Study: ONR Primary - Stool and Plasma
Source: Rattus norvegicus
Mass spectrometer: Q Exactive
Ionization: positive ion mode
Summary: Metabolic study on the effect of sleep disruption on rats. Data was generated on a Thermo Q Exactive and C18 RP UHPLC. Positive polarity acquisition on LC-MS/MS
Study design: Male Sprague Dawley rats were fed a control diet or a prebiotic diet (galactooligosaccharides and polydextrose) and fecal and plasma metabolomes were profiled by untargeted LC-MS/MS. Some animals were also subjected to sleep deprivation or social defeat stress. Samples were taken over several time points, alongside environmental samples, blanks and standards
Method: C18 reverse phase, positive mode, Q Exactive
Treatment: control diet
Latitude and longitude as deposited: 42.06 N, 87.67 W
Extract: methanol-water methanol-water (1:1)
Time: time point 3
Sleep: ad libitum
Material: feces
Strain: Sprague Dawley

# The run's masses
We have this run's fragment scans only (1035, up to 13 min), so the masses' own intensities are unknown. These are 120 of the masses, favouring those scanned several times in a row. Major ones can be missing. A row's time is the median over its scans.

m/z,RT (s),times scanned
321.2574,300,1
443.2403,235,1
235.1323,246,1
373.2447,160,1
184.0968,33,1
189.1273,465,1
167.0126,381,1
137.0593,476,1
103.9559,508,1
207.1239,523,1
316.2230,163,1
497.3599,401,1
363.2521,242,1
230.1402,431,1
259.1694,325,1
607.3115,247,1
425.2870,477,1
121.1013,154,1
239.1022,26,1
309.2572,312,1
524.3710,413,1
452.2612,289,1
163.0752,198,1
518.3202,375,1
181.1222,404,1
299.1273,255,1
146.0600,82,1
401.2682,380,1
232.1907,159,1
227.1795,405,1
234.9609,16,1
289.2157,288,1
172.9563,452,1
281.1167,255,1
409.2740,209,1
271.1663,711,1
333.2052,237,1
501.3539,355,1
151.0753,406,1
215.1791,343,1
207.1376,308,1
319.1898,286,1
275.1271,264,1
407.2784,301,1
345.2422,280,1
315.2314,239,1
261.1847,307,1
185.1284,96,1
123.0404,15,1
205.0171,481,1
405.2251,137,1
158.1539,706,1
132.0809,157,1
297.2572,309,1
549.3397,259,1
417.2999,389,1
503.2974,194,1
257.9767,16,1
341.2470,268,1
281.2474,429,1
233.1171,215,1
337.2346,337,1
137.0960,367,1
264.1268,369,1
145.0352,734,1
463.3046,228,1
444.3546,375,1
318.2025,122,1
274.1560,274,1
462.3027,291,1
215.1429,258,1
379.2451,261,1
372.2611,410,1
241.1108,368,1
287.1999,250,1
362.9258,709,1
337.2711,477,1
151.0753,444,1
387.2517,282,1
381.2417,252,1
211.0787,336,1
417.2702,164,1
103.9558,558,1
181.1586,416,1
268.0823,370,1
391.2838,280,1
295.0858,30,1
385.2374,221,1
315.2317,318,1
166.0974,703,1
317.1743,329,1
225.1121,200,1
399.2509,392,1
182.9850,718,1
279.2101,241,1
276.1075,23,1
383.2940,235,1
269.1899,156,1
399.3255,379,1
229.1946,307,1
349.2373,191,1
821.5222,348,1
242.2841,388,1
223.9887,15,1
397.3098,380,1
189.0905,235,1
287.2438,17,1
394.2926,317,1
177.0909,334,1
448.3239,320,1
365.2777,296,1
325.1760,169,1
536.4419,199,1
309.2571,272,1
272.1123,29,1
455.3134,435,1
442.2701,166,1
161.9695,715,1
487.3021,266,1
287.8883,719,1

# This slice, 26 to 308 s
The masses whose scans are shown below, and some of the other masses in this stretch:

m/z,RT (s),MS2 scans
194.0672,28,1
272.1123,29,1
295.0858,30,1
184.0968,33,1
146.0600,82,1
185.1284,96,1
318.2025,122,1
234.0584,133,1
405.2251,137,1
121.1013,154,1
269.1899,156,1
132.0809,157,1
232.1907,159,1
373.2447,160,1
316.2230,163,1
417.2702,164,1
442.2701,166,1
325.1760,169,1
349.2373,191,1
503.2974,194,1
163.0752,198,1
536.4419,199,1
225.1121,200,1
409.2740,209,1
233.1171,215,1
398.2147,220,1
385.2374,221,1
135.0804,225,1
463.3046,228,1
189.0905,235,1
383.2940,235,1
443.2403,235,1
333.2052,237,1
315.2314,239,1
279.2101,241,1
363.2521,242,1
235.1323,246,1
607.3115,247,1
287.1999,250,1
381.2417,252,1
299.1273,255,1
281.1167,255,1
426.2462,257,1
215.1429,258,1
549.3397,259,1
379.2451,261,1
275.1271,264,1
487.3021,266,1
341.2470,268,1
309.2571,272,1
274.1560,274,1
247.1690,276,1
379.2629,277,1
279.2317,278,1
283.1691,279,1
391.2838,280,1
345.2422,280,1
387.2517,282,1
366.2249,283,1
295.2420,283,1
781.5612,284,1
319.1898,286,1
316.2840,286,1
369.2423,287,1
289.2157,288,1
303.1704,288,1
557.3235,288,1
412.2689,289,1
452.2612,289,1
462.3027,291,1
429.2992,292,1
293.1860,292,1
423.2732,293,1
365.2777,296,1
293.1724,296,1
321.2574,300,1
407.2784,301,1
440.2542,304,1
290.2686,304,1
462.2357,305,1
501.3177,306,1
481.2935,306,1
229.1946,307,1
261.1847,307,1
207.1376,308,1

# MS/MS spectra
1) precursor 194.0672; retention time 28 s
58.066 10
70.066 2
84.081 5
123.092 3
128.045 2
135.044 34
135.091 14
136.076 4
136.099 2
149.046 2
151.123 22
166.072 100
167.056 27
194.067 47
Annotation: Likely formula C7H7N5O2 ([M+H]+, ion C7H8N5O2+). Class: Imidazopyrimidines.
Structure candidates for C7H7N5O2 [M+H]+, most likely first:
0.11 Cn1c(NC=O)nc2nc[nH]c2c1=O (in silico)
0.06 N-(9-methyl-6-oxo-1H-purin-2-yl)formamide, Cn1cnc2c(=O)[nH]c(NC=O)nc21
0.05 CN(C=O)c1nc2nc[nH]c2c(=O)[nH]1 (in silico)
0.78 not listed
Peak formulas, by exact mass:
194.067 C7H8N5O2+ precursor
167.056 C6H7N4O2+
166.072 C6H8N5O+

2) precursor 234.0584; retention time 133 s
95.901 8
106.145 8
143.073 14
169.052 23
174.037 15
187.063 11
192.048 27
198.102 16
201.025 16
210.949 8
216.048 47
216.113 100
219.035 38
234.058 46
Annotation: Neutral losses: H2O to 216.048, C2H2O to 192.048, C2H4O2 to 174.037. No confident formula. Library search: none.

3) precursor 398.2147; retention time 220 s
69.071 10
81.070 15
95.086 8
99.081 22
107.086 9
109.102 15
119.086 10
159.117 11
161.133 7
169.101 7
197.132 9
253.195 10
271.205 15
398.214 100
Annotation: Likely formula C18H33NO7 ([M+Na]+, ion C18H33NNaO7+). Another ion of the same compound would help confirm this.
Peak formulas, by exact mass:
398.214 C18H33NNaO7+ precursor
197.132 C15H17+
169.101 C13H13+
161.133 C12H17+
159.117 C12H15+
119.086 C9H11+
109.102 C8H13+
107.086 C8H11+
99.081 C6H11O+
95.086 C7H11+
81.070 C6H9+
69.071 C5H9+

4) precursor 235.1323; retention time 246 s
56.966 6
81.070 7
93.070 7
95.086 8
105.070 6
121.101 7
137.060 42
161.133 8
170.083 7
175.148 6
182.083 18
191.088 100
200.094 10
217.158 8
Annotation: Likely formula C14H18O3 ([M+H]+, ion C14H19O3+). Some main peaks are unassigned, so the spectrum may be mixed.

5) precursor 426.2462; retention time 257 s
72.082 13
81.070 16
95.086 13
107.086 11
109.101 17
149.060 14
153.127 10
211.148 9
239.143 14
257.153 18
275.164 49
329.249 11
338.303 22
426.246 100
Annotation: Low-mass fragments fit 153.127 C10H17O+, 109.101 C8H13+, 107.086 C8H11+, 95.086 C7H11+, 81.070 C6H9+. No confident formula. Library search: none.

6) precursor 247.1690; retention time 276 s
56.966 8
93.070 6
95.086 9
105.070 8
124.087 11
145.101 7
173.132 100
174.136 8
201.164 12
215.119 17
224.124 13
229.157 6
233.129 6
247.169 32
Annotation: Ion formula C16H23O2+; adduct and structure open.
Peak formulas, by exact mass:
247.169 C16H23O2+ precursor
201.164 C15H21+
173.132 C13H17+
145.101 C11H13+
105.070 C8H9+
95.086 C7H11+
93.070 C7H9+

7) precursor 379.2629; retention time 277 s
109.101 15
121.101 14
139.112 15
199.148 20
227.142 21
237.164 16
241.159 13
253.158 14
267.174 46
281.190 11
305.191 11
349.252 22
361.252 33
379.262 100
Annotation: Level 4: C26H35O2+.
Peak formulas, by exact mass:
379.262 C26H35O2+ precursor
361.252 C26H33O+
349.252 C25H33O+
305.191 C22H25O+
281.190 C20H25O+
267.174 C19H23O+
253.158 C18H21O+
241.159 C17H21O+
237.164 C18H21+
227.142 C16H19O+
199.148 C15H19+
139.112 C9H15O+
121.101 C9H13+
109.101 C8H13+

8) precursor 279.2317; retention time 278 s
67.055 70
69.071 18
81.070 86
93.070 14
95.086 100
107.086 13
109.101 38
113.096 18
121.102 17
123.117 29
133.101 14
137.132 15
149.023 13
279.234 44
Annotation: Ion formula C18H31O2+; adduct and structure open. Class: Fatty Acyls.
Peak formulas, by exact mass:
279.234 C18H31O2+ precursor
137.132 C10H17+
133.101 C10H13+
123.117 C9H15+
121.102 C9H13+
113.096 C7H13O+
109.101 C8H13+
107.086 C8H11+
95.086 C7H11+
93.070 C7H9+
81.070 C6H9+
69.071 C5H9+
67.055 C5H7+

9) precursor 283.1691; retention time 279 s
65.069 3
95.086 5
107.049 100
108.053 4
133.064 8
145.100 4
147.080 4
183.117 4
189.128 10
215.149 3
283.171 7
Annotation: Ion formula C19H23O2+; adduct and structure open.
Structure candidates for C19H24O3 [M+H-H2O]+, most likely first:
0.10 Centrolobol, Oc1ccc(CCCCC(O)CCc2ccc(O)cc2)cc1
0.90 not listed
Peak formulas, by exact mass:
283.171 C19H23O2+ precursor
189.128 C13H17O+
147.080 C10H11O+
133.064 C9H9O+
107.049 C7H7O+
95.086 C7H11+

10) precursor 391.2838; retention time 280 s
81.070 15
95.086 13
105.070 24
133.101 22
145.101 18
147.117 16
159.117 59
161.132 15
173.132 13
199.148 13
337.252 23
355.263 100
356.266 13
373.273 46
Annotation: Likely formula C24H38O4 ([M+H]+, ion C24H39O4+). Class: Steroids and steroid derivatives.
Structure candidates for C24H38O4 [M+H]+, most likely first:
0.09 CC(CCC(=O)O)C1CCC2C3CC(=O)C4CC(O)CCC4(C)C3CCC12C
0.05 3beta,7beta-Dihydroxychol-5-en-24-oic Acid, CC(CCC(=O)O)C1CCC2C3C(O)C=C4CC(O)CCC4(C)C3CCC12C
0.86 not listed
Peak formulas, by exact mass:
373.273 C24H37O3+
355.263 C24H35O2+
337.252 C24H33O+
199.148 C15H19+
173.132 C13H17+
161.132 C12H17+
159.117 C12H15+
147.117 C11H15+
145.101 C11H13+
133.101 C10H13+
105.070 C8H9+
95.086 C7H11+
81.070 C6H9+

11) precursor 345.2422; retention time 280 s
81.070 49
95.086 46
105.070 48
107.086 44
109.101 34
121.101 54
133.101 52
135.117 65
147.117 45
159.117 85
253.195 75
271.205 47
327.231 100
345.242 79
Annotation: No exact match. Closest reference: Deoxycholic acid, CC(CCC(=O)O)C1CCC2C3CCC4CC(O)CCC4(C)C3CC(O)C12C ([M+H-H2O]+ 375.2894), shifted by -30.0470 (-C2H6). That gives C22H33O3+. The formula is firmer than the structure.
Peak formulas, by exact mass:
345.242 C22H33O3+ precursor
327.231 C22H31O2+
159.117 C12H15+
147.117 C11H15+
135.117 C10H15+
133.101 C10H13+
121.101 C9H13+
109.101 C8H13+
107.086 C8H11+
105.070 C8H9+
95.086 C7H11+
81.070 C6H9+

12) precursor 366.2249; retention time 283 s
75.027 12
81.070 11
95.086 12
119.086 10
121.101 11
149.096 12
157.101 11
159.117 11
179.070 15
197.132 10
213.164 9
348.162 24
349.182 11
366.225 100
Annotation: Low-mass fragments fit 159.117 C12H15+, 157.101 C12H13+, 149.096 C10H13O+, 121.101 C9H13+, 119.086 C9H11+, 95.086 C7H11+, 81.070 C6H9+. No confident formula. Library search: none.

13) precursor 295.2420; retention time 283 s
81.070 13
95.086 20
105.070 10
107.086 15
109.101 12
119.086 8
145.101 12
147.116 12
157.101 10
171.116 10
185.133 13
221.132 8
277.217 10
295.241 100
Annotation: Best ion formula, uncertain: C22H31+.
Peak formulas, by exact mass:
295.241 C22H31+ precursor
185.133 C14H17+
171.116 C13H15+
157.101 C12H13+
147.116 C11H15+
145.101 C11H13+
119.086 C9H11+
109.101 C8H13+
107.086 C8H11+
105.070 C8H9+
95.086 C7H11+
81.070 C6H9+

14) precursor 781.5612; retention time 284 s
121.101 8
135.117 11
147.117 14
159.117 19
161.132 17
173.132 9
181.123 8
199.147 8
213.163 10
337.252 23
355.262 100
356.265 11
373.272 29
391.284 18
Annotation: Appears at about the same time as scan 10, and the two masses fit one molecule, C24H38O4, as [M+H]+ there and [2M+H]+ here. So this ion is probably C48H77O8+.
Peak formulas, by exact mass:
391.284 C24H39O4+
355.262 C24H35O2+
337.252 C24H33O+
199.147 C15H19+
181.123 C11H17O2+
173.132 C13H17+
161.132 C12H17+
159.117 C12H15+
147.117 C11H15+
135.117 C10H15+
121.101 C9H13+

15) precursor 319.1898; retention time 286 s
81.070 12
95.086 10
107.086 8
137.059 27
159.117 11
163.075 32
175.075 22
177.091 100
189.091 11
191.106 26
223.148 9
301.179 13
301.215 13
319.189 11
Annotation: Likely formula C19H26O4 ([M+H]+, ion C19H27O4+).
Peak formulas, by exact mass:
319.189 C19H27O4+ precursor
223.148 C17H19+
191.106 C12H15O2+
189.091 C12H13O2+
177.091 C11H13O2+
175.075 C11H11O2+
163.075 C10H11O2+
159.117 C12H15+
137.059 C8H9O2+
107.086 C8H11+
95.086 C7H11+
81.070 C6H9+

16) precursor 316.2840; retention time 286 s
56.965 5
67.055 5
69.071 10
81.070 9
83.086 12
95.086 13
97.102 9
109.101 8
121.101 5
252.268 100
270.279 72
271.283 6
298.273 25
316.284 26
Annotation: Likely formula C18H37NO3 ([M+H]+, ion C18H38NO3+).
Peak formulas, by exact mass:
316.284 C18H38NO3+ precursor
270.279 C17H36NO+
252.268 C17H34N+
121.101 C9H13+
109.101 C8H13+
97.102 C7H13+
95.086 C7H11+
83.086 C6H11+
81.070 C6H9+
69.071 C5H9+
67.055 C5H7+

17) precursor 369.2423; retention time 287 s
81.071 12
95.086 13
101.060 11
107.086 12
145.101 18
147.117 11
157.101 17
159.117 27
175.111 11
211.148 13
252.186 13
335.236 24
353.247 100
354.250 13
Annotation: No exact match. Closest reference: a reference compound, CC(C=CC(=O)O)C1CCC2C3C(=O)CC4CC(O)CCC4(C)C3CCC12C ([M+H-H2O]+ 371.2581), shifted by -2.0157 (-H2). Ion formula C24H33O3+. The scaffold is a hypothesis.
Peak formulas, by exact mass:
211.148 C16H19+
175.111 C12H15O+
159.117 C12H15+
157.101 C12H13+
147.117 C11H15+
145.101 C11H13+
107.086 C8H11+

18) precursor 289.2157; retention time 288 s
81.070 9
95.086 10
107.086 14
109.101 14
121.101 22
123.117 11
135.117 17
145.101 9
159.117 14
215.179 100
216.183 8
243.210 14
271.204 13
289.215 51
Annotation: Ion formula C19H29O2+; adduct and structure open.
Peak formulas, by exact mass:
289.215 C19H29O2+ precursor
215.179 C16H23+
159.117 C12H15+
145.101 C11H13+
135.117 C10H15+
123.117 C9H15+
121.101 C9H13+
109.101 C8H13+
107.086 C8H11+
95.086 C7H11+
81.070 C6H9+

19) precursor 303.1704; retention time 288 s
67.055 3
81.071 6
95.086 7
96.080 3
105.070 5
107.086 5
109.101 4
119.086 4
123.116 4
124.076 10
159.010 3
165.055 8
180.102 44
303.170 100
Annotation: Best ion formula, uncertain: C17H23N2O3+.
Peak formulas, by exact mass:
303.170 C17H23N2O3+ precursor
180.102 C10H14NO2+
165.055 C9H9O3+
124.076 C7H10NO+
123.116 C9H15+
119.086 C9H11+
109.101 C8H13+
107.086 C8H11+
105.070 C8H9+
96.080 C6H10N+
95.086 C7H11+
81.071 C6H9+
67.055 C5H7+

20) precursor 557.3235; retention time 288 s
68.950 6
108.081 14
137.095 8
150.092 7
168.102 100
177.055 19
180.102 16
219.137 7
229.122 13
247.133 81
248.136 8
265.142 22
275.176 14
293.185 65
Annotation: Low-mass fragments fit 150.092 C9H12NO+, 108.081 C7H10N+. No confident formula. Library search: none.

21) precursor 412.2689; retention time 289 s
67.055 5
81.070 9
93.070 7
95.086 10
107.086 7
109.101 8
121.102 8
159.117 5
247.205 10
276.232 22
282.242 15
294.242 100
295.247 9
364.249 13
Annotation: Ion formula C22H38NO6+; adduct and structure open.
Peak formulas, by exact mass:
364.249 C21H34NO4+
294.242 C18H32NO2+
282.242 C17H32NO2+
276.232 C18H30NO+
247.205 C17H27O+
159.117 C12H15+
121.102 C9H13+
109.101 C8H13+
107.086 C8H11+
95.086 C7H11+
93.070 C7H9+
81.070 C6H9+
67.055 C5H7+

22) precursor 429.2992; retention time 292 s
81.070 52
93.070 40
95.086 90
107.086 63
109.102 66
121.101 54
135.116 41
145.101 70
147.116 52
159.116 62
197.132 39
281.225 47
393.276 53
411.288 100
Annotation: Ion formula C27H41O4+; adduct and structure open.
Peak formulas, by exact mass:
411.288 C27H39O3+
197.132 C15H17+
159.116 C12H15+
145.101 C11H13+
135.116 C10H15+
121.101 C9H13+
109.102 C8H13+
107.086 C8H11+
95.086 C7H11+
93.070 C7H9+
81.070 C6H9+

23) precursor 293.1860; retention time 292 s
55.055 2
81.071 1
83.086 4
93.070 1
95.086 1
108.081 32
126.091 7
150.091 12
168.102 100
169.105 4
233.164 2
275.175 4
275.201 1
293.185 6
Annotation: Ion formula C16H25N2O3+; adduct and structure open.
Peak formulas, by exact mass:
293.185 C16H25N2O3+ precursor
168.102 C9H14NO2+
150.091 C9H12NO+
126.091 C7H12NO+
108.081 C7H10N+

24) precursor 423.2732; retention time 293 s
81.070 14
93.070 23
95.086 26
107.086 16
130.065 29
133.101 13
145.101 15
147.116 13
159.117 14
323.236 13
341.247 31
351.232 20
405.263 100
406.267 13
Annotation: Likely formula C24H38O6 ([M+H]+, ion C24H39O6+).
Peak formulas, by exact mass:
405.263 C24H37O5+
351.232 C24H31O2+
341.247 C23H33O2+
323.236 C23H31O+
159.117 C12H15+
147.116 C11H15+
145.101 C11H13+
133.101 C10H13+
107.086 C8H11+
95.086 C7H11+
93.070 C7H9+
81.070 C6H9+

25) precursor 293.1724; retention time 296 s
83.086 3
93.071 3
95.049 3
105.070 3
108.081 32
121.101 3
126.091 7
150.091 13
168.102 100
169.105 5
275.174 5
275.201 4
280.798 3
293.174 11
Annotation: Low-mass fragments fit 126.091 C7H12NO+, 108.081 C7H10N+. No confident formula. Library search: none.

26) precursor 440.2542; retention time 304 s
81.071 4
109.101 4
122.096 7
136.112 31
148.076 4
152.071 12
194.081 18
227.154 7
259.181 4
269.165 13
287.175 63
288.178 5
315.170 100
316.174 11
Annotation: Best ion formula, uncertain: C25H34N3O4+. This spectrum alone may not be enough to confirm it.
Peak formulas, by exact mass:
315.170 C18H23N2O3+
287.175 C17H23N2O2+
269.165 C17H21N2O+
227.154 C15H19N2+
194.081 C10H12NO3+
152.071 C8H10NO2+
136.112 C9H14N+
122.096 C8H12N+

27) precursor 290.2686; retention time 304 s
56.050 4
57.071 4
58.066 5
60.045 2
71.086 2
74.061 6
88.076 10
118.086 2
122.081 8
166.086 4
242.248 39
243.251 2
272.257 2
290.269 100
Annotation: Likely formula C16H35NO3 ([M+H]+, ion C16H36NO3+). Class: Organonitrogen compounds.
Structure candidates for C16H35NO3 [M+H]+, most likely first:
0.49 N,N-bis(2-hydroxyethyl)dodecan-1-amine oxide, CCCCCCCCCCCC[N+]([O-])(CCO)CCO
0.51 not listed
Peak formulas, by exact mass:
290.269 C16H36NO3+ precursor
242.248 C15H32NO+
122.081 C4H12NO3+
118.086 C5H12NO2+
88.076 C4H10NO+
74.061 C3H8NO+
71.086 C5H11+
60.045 C2H6NO+
58.066 C3H8N+
57.071 C4H9+
56.050 C3H6N+

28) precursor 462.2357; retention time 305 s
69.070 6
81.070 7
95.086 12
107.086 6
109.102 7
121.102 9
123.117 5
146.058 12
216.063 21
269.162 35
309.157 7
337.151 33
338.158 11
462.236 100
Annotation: Low-mass fragments fit 123.117 C9H15+, 121.102 C9H13+, 109.102 C8H13+, 107.086 C8H11+, 95.086 C7H11+, 81.070 C6H9+, 69.070 C5H9+. No confident formula. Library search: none.

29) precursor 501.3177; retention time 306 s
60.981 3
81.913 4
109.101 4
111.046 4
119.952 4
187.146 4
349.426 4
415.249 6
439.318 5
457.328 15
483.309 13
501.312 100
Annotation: Neutral losses: H2O to 483.309, CO2 to 457.328. Tentative formulas, best first: C28H46NaO6+ 0.77. If right, neutral C28H46O6, [M+Na]+. Assuming C28H46NaO6+: peaks explained: 483.309 C28H44NaO5+, 457.328 C27H46NaO4+, 439.318 C27H44NaO3+, 109.101 C8H13+. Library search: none.

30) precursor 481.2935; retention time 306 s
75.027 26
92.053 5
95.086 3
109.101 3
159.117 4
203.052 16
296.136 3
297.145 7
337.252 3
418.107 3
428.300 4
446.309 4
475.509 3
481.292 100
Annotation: Low-mass fragments fit 159.117 C12H15+, 109.101 C8H13+, 95.086 C7H11+. No confident formula. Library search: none.

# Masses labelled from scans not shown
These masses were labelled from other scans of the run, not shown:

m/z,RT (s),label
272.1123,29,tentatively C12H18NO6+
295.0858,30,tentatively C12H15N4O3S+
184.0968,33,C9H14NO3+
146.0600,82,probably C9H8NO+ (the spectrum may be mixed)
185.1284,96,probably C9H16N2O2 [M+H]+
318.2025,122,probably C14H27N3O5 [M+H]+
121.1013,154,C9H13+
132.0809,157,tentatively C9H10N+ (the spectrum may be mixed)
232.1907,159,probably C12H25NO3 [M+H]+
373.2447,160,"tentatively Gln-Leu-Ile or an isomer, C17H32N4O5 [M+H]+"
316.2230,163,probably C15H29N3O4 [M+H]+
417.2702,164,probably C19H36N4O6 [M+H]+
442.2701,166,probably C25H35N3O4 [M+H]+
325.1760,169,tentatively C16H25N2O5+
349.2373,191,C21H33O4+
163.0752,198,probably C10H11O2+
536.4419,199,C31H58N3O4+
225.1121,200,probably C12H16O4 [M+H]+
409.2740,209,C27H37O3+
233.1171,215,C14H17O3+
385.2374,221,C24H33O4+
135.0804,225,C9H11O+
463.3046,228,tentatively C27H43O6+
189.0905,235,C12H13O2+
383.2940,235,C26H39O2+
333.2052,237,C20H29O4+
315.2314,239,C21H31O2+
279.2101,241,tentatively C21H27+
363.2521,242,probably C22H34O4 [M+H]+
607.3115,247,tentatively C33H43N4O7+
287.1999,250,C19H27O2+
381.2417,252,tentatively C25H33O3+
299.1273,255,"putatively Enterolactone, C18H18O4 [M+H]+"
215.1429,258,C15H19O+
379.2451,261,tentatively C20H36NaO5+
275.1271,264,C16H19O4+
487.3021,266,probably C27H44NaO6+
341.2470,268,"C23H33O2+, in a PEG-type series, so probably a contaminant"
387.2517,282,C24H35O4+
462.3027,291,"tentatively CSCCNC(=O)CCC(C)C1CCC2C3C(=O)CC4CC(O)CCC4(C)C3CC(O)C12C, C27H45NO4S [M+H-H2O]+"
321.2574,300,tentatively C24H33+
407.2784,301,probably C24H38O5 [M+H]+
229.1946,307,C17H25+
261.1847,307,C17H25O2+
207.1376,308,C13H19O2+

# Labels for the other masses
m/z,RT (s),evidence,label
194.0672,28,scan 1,probably C7H7N5O2 [M+H]+
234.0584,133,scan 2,unlabelled
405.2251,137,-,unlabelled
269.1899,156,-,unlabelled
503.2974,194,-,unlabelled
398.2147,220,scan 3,probably C18H33NO7 [M+Na]+
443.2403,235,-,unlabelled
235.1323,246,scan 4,probably C14H18O3 [M+H]+ (the spectrum may be mixed)
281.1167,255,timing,probably [M+H-H2O]+ of the molecule that gives 299.1273 (putatively Enterolactone)
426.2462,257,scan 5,unlabelled
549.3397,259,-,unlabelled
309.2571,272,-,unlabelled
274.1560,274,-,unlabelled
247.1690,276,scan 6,C16H23O2+
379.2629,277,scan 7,C26H35O2+
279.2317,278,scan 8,C18H31O2+
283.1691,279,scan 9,C19H23O2+
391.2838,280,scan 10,probably C24H38O4 [M+H]+
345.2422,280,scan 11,C22H33O3+
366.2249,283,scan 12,unlabelled
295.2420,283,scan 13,tentatively C22H31+
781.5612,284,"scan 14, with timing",probably [2M+H]+ of the molecule that gives 391.2838 (C24H38O4)
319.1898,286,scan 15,probably C19H26O4 [M+H]+
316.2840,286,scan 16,probably C18H37NO3 [M+H]+
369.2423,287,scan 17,C24H33O3+
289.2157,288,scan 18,C19H29O2+
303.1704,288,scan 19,tentatively C17H23N2O3+
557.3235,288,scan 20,unlabelled
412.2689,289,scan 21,C22H38NO6+
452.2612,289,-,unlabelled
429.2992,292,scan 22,"C27H41O4+, in a PEG-type series, so probably a contaminant"
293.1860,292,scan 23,C16H25N2O3+
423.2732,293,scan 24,probably C24H38O6 [M+H]+
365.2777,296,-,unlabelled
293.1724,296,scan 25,unlabelled
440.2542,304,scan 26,tentatively C25H34N3O4+
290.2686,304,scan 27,probably C16H35NO3 [M+H]+
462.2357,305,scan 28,unlabelled
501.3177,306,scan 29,unlabelled
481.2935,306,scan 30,unlabelled

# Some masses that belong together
- At 255 s, 2 masses probably come from one molecule, putatively Enterolactone (C18H18O4): 299.1273 [M+H]+ and 281.1167 [M+H-H2O]+.
- At 280 s, 2 masses probably come from one molecule, C24H38O4: 391.2838 [M+H]+ and 781.5612 [2M+H]+.